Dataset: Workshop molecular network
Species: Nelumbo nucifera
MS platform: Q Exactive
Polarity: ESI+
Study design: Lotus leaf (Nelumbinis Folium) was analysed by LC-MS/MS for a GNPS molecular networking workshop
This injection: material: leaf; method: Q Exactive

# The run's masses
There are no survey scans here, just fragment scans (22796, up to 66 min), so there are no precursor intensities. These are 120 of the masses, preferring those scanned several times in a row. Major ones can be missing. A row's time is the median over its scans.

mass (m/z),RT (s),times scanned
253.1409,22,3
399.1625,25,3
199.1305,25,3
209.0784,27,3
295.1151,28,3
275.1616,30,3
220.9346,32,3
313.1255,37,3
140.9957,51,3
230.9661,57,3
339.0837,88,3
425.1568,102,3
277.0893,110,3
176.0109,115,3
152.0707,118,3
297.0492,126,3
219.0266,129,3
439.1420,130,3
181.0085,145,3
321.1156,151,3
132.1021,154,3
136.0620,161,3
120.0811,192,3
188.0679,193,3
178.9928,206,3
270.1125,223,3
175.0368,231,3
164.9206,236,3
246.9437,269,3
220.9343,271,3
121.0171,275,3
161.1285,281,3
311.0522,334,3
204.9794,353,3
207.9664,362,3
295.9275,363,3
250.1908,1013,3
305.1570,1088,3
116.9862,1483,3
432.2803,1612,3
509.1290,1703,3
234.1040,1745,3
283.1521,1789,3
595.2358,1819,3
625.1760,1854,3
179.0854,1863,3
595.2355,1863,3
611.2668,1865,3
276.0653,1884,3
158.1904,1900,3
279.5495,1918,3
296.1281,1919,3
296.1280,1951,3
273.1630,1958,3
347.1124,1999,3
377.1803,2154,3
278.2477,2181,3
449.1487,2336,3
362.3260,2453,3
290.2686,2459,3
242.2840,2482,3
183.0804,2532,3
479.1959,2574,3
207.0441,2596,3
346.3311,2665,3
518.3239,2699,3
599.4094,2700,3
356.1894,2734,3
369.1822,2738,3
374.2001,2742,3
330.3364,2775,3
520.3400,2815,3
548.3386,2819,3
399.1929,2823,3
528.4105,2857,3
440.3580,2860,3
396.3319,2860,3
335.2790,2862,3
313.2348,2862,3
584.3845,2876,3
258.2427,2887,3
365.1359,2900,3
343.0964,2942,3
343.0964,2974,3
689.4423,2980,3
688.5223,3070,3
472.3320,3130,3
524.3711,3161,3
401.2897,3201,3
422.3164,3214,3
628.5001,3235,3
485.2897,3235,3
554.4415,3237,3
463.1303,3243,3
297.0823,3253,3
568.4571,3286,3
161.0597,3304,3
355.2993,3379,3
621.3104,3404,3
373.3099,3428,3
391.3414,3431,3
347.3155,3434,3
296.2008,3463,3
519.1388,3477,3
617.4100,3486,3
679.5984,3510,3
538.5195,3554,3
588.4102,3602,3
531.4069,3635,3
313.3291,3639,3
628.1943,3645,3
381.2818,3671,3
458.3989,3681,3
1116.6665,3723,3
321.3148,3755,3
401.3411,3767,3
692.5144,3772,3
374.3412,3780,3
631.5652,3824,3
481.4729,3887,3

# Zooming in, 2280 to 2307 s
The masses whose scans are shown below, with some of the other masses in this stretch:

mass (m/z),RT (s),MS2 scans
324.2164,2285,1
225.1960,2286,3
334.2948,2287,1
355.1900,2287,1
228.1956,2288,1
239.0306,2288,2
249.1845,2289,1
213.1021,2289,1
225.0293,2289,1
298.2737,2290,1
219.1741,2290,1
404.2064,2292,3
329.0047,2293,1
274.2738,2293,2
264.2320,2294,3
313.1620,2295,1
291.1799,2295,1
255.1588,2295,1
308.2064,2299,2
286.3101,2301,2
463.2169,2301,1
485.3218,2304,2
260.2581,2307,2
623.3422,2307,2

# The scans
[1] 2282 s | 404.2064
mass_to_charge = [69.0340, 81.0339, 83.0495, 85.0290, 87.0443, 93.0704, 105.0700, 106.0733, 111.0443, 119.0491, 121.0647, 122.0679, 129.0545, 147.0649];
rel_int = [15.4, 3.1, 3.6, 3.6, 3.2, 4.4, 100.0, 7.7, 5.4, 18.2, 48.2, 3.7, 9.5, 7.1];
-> Ion formula C22H30NO6+; adduct and structure open. (p = 1.00).
Annotated peaks:
- 69.0340 C4H5O+
- 93.0704 C7H9+
- 105.0700 C8H9+
- 111.0443 C6H7O2+
- 119.0491 C8H7O+
- 121.0647 C8H9O+
- 129.0545 C6H9O3+
- 147.0649 C6H11O4+

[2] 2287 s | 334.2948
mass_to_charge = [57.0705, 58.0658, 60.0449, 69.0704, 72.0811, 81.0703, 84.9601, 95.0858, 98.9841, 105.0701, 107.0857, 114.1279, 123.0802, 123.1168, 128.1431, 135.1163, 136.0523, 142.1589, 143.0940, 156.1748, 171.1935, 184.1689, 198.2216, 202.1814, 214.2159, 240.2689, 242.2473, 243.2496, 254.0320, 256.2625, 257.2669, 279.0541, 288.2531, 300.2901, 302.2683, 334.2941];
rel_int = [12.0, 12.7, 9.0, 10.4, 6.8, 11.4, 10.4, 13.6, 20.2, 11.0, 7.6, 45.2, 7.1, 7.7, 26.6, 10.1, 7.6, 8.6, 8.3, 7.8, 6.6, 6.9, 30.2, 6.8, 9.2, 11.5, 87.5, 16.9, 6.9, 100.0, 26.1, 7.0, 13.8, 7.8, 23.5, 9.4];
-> Tentative composition C18H40NO4+. (p = 0.88).
Annotated peaks:
- 57.0705 C4H9+
- 69.0704 C5H9+
- 81.0703 C6H9+
- 95.0858 C7H11+
- 105.0701 C8H9+
- 107.0857 C8H11+
- 123.0802 C8H11O+
- 123.1168 C9H15+
- 135.1163 C10H15+
- 156.1748 C10H22N+
- 198.2216 C13H28N+
- 214.2159 C13H28NO+
- 240.2689 C16H34N+ loss of C2H6O4
- 242.2473 C15H32NO+ loss of C3H8O3
- 288.2531 C16H34NO3+ loss of C2H6O
- 302.2683 C17H36NO3+ loss of CH4O
- 334.2941 C18H40NO4+ precursor

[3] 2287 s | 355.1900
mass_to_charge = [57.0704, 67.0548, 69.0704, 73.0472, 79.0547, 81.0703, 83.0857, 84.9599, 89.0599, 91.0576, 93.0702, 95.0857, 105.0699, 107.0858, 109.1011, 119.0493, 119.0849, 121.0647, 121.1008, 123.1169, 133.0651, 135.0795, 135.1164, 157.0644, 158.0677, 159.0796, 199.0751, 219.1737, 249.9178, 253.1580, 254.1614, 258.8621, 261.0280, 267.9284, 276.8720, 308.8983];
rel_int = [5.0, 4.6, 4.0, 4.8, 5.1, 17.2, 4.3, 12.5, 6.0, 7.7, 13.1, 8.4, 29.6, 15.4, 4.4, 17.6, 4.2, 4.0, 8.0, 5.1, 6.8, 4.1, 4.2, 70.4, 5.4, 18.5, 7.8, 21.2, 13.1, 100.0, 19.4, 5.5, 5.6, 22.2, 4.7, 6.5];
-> C22H27O4+; most likely C22H26O4 as [M+H]+. No structure assigned. (p = 0.92). Class: Steroids and steroid derivatives.
Ranked candidates for C22H26O4 [M+H]+:
- 0.21 CC(=O)Oc1ccc2c(c1)CCC1C2=CCC2(C)C(OC(C)=O)CCC12
- 0.79 other
Annotated peaks:
- 57.0704 C4H9+
- 67.0548 C5H7+
- 79.0547 C6H7+
- 81.0703 C6H9+
- 83.0857 C6H11+
- 93.0702 C7H9+
- 95.0857 C7H11+
- 105.0699 C8H9+
- 107.0858 C8H11+
- 109.1011 C8H13+
- 119.0493 C8H7O+
- 119.0849 C9H11+
- 121.1008 C9H13+
- 123.1169 C9H15+
- 133.0651 C9H9O+
- 135.1164 C10H15+
- 157.0644 C11H9O+
- 159.0796 C11H11O+
- 199.0751 C13H11O2+
- 219.1737 C15H23O+
- 253.1580 C18H21O+

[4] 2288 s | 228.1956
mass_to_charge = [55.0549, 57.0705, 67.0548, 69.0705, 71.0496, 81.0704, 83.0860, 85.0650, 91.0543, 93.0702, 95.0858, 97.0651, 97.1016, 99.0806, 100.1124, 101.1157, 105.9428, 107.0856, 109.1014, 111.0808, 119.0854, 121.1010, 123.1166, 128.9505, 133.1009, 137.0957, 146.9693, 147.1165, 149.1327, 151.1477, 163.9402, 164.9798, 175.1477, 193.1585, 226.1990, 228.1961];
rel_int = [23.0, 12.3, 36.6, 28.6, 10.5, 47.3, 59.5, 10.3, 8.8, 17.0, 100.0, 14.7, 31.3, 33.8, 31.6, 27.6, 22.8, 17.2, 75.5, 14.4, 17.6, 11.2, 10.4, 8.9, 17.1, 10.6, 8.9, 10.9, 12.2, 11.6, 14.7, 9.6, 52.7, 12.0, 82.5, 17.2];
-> Ion formula C13H26NO2+; adduct and structure open. (p = 1.00).
Annotated peaks:
- 55.0549 C4H7+
- 57.0705 C4H9+
- 67.0548 C5H7+
- 69.0705 C5H9+
- 71.0496 C4H7O+
- 81.0704 C6H9+
- 83.0860 C6H11+
- 85.0650 C5H9O+
- 91.0543 C7H7+
- 93.0702 C7H9+
- 95.0858 C7H11+
- 97.0651 C6H9O+
- 97.1016 C7H13+
- 99.0806 C6H11O+
- 107.0856 C8H11+
- 109.1014 C8H13+
- 111.0808 C7H11O+
- 119.0854 C9H11+
- 121.1010 C9H13+
- 123.1166 C9H15+
- 133.1009 C10H13+
- 147.1165 C11H15+
- 149.1327 C11H17+
- 151.1477 C11H19+ loss of C2H7NO2
- 175.1477 C13H19+ loss of 2 H2O + NH3
- 193.1585 C13H21O+ loss of H2O + NH3
- 228.1961 C13H26NO2+ precursor

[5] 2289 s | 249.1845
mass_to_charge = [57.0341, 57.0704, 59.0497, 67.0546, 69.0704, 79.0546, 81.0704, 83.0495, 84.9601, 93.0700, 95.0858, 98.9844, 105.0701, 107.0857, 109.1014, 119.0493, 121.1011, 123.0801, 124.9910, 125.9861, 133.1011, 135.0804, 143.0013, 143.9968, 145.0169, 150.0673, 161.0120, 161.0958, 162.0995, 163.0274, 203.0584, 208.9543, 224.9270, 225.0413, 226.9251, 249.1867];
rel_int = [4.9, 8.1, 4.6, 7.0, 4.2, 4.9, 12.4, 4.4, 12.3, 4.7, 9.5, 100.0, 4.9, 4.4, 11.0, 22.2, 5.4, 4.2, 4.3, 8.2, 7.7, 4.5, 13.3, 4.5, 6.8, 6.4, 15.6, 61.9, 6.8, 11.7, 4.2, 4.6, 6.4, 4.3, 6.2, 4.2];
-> C16H25O2+; most likely C16H24O2 as [M+H]+. No structure assigned. Much of the strong signal is not assigned to this ion.

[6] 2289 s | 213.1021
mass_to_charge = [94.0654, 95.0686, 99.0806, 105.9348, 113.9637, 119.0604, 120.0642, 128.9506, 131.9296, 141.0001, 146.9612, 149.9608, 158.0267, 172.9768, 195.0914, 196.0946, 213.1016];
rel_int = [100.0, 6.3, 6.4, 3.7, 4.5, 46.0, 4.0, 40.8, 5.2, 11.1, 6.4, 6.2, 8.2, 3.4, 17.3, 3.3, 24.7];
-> [M+H]+ of C13H12N2O, probably 1,3-Diphenylurea, O=C(Nc1ccccc1)Nc1ccccc1. (p = 0.73). Class: Benzene and substituted derivatives.
Ranked candidates for C13H12N2O [M+H]+:
- 0.73 1,3-Diphenylurea, O=C(Nc1ccccc1)Nc1ccccc1
- 0.27 other
Annotated peaks:
- 94.0654 C6H8N+ (piece *Nc1ccccc1)
- 119.0604 C7H7N2+ loss of C6H6O
- 195.0914 C13H11N2+ loss of H2O
- 213.1016 C13H13N2O+ precursor

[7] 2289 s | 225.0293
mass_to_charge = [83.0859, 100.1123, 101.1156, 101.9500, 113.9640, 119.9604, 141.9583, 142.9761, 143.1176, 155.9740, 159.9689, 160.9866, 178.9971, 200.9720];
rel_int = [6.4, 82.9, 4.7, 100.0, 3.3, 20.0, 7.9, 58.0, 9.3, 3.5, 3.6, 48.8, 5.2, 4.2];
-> Reads as inorganic or metal-containing ion. (p = 0.80)

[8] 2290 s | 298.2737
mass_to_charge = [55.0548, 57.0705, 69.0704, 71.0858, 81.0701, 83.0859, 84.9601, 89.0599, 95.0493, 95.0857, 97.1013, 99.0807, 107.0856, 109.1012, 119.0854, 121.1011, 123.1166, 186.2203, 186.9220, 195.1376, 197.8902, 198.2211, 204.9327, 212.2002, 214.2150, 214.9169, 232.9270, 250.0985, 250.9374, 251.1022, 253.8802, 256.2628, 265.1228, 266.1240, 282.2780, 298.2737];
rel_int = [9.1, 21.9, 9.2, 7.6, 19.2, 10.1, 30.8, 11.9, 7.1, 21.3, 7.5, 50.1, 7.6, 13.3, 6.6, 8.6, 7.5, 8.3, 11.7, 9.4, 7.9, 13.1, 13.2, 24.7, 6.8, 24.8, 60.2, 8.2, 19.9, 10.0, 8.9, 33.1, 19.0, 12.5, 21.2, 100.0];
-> Ion formula C18H36NO2+; adduct and structure open.

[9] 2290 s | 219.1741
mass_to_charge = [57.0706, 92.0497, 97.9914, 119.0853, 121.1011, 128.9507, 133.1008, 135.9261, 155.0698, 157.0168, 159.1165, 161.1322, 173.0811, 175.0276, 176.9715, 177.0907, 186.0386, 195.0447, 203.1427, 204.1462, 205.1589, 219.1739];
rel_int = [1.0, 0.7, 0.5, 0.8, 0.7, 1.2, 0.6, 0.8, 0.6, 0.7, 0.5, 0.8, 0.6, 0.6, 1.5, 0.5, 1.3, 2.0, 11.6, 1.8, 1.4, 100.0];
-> Ion formula C15H23O+; adduct and structure open. (p = 1.00).
Ranked candidates for C15H24O2 [M+H-H2O]+:
- 0.29 3,5-Di-tert-butyl-4-hydroxybenzyl alcohol, CC(C)(C)c1cc(CO)cc(C(C)(C)C)c1O
- 0.05 2,6-di-tert-butyl-4-methoxyphenol, COc1cc(C(C)(C)C)c(O)c(C(C)(C)C)c1
- 0.66 other
Annotated peaks:
- 57.0706 C4H9+
- 119.0853 C9H11+
- 121.1011 C9H13+ loss of C6H10O
- 133.1008 C10H13+ loss of C5H10O
- 159.1165 C12H15+ loss of C3H8O
- 161.1322 C12H17+ loss of C3H6O
- 203.1427 C14H19O+ loss of CH4
- 205.1589 C14H21O+ loss of CH2
- 219.1739 C15H23O+ precursor

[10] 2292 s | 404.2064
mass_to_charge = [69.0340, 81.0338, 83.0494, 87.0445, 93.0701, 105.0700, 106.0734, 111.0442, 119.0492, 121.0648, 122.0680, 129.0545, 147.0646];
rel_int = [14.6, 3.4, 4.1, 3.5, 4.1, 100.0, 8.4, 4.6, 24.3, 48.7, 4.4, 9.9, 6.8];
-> Ion formula C22H30NO6+; adduct and structure open. (p = 1.00).
Annotated peaks:
- 69.0340 C4H5O+
- 83.0494 C5H7O+
- 93.0701 C7H9+
- 105.0700 C8H9+
- 111.0442 C6H7O2+
- 119.0492 C8H7O+
- 121.0648 C8H9O+
- 129.0545 C6H9O3+
- 147.0646 C6H11O4+

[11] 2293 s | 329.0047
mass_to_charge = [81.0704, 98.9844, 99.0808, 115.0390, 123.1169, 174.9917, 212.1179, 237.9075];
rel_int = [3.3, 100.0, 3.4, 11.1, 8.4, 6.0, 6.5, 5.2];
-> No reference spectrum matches. Formula candidates: C6H11N4O8P2+ 0.13. Low-mass fragments fit 123.1169 C9H15+, 115.0390 C5H7O3+.

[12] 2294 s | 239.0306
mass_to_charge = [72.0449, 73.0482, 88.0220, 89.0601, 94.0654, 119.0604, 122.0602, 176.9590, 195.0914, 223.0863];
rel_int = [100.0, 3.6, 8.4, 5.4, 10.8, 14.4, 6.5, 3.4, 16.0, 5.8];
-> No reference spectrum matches. Formula candidates: C10H11N2OS2+ 0.74. Top candidate: [M+H]+ of C10H10N2OS2. Under C10H11N2OS2+: peaks explained: 122.0602 C7H8NO+, 119.0604 C7H7N2+, 94.0654 C6H8N+, 88.0220 C3H6NS+, 72.0449 C3H6NO+.

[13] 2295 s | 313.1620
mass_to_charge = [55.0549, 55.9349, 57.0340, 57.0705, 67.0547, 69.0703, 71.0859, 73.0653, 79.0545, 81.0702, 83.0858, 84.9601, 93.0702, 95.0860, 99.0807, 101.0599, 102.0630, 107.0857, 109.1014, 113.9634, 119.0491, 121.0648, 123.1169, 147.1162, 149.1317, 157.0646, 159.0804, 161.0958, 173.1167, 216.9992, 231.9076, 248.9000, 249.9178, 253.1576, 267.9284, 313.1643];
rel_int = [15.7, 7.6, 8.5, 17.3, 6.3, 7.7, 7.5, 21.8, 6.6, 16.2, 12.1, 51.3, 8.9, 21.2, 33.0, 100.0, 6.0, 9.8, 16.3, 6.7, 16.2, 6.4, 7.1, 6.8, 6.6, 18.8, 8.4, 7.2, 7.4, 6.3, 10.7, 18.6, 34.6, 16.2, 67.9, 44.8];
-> Tentative composition C14H26NaO6+. Another ion of the same compound would help confirm this. (p = 0.83).
Annotated peaks:
- 55.0549 C4H7+
- 57.0340 C3H5O+
- 57.0705 C4H9+
- 67.0547 C5H7+
- 69.0703 C5H9+
- 71.0859 C5H11+
- 73.0653 C4H9O+
- 79.0545 C6H7+
- 81.0702 C6H9+
- 83.0858 C6H11+
- 93.0702 C7H9+
- 95.0860 C7H11+
- 99.0807 C6H11O+
- 101.0599 C5H9O2+
- 107.0857 C8H11+
- 109.1014 C8H13+
- 119.0491 C8H7O+
- 121.0648 C8H9O+
- 123.1169 C9H15+
- 147.1162 C11H15+
- 149.1317 C11H17+
- 157.0646 C11H9O+
- 159.0804 C11H11O+
- 161.0958 C11H13O+
- 173.1167 C9H17O3+
- 313.1643 C14H26NaO6+ precursor

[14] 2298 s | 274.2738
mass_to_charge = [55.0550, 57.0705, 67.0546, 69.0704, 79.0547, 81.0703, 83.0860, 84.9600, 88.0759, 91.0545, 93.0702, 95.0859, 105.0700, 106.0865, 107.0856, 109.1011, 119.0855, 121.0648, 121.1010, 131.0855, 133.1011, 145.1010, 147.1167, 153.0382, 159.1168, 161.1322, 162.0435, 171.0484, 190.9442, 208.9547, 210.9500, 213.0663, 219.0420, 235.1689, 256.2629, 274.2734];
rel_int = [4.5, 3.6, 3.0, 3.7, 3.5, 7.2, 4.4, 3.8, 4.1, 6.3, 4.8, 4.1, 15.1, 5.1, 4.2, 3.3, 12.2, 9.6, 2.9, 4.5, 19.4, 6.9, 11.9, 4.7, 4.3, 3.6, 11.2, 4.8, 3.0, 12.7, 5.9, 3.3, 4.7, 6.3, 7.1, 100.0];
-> Ion formula C16H36NO2+; adduct and structure open.

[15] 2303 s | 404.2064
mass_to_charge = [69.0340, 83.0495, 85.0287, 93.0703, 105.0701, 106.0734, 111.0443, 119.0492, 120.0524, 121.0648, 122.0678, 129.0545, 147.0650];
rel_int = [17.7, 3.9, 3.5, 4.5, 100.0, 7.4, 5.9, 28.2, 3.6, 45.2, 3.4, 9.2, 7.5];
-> Ion formula C22H30NO6+; adduct and structure open. (p = 1.00).
Annotated peaks:
- 69.0340 C4H5O+
- 93.0703 C7H9+
- 105.0701 C8H9+
- 111.0443 C6H7O2+
- 119.0492 C8H7O+
- 121.0648 C8H9O+
- 129.0545 C6H9O3+
- 147.0650 C6H11O4+

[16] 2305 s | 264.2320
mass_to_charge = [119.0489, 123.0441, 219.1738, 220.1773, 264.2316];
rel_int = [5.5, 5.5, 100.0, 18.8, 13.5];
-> Ion formula C17H30NO+; adduct and structure open. (p = 0.92). Class: Benzene and substituted derivatives.
Annotated peaks:
- 119.0489 C8H7O+
- 219.1738 C15H23O+ loss of C2H7N
- 264.2316 C17H30NO+ precursor

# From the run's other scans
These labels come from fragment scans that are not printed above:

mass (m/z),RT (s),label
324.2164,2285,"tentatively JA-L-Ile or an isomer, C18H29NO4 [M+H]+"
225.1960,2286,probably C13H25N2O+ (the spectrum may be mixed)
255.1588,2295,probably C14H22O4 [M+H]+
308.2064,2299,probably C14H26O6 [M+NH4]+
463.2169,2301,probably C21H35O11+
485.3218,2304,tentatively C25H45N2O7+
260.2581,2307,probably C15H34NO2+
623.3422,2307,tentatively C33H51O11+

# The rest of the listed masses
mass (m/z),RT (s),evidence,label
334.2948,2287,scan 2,tentatively C18H40NO4+
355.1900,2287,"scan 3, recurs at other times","probably C22H26O4 [M+H]+ (perhaps background, or a peak's tail)"
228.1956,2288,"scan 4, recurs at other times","C13H26NO2+ (perhaps background, or a peak's tail)"
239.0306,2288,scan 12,unknown
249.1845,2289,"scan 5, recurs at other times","probably C16H24O2 [M+H]+ (the spectrum may be mixed) (perhaps background, or a peak's tail)"
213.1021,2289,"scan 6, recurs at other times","likely 1,3-Diphenylurea, C13H12N2O [M+H]+, usually a lab contaminant (perhaps background, or a peak's tail)"
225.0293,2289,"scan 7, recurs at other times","probably an inorganic or metal-containing ion (perhaps background, or a peak's tail)"
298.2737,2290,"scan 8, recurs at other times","probably C18H36NO2+ (perhaps background, or a peak's tail)"
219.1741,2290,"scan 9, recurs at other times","C15H23O+ (perhaps background, or a peak's tail)"
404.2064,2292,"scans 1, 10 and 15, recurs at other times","C22H30NO6+ (perhaps background, or a peak's tail)"
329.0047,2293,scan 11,unknown
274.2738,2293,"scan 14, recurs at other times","probably C16H36NO2+ (perhaps background, or a peak's tail)"
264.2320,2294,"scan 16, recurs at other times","C17H30NO+ (perhaps background, or a peak's tail)"
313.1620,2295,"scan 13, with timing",probably [M+Na]+ of the molecule that gives 308.2064 (C14H26O6)
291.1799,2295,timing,probably [M+H]+ of the molecule that gives 308.2064 (C14H26O6)
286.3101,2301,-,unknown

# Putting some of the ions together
- At 2299 s, 3 masses probably come from one molecule, C14H26O6: 308.2064 [M+NH4]+, 291.1799 [M+H]+ and 313.1620 [M+Na]+.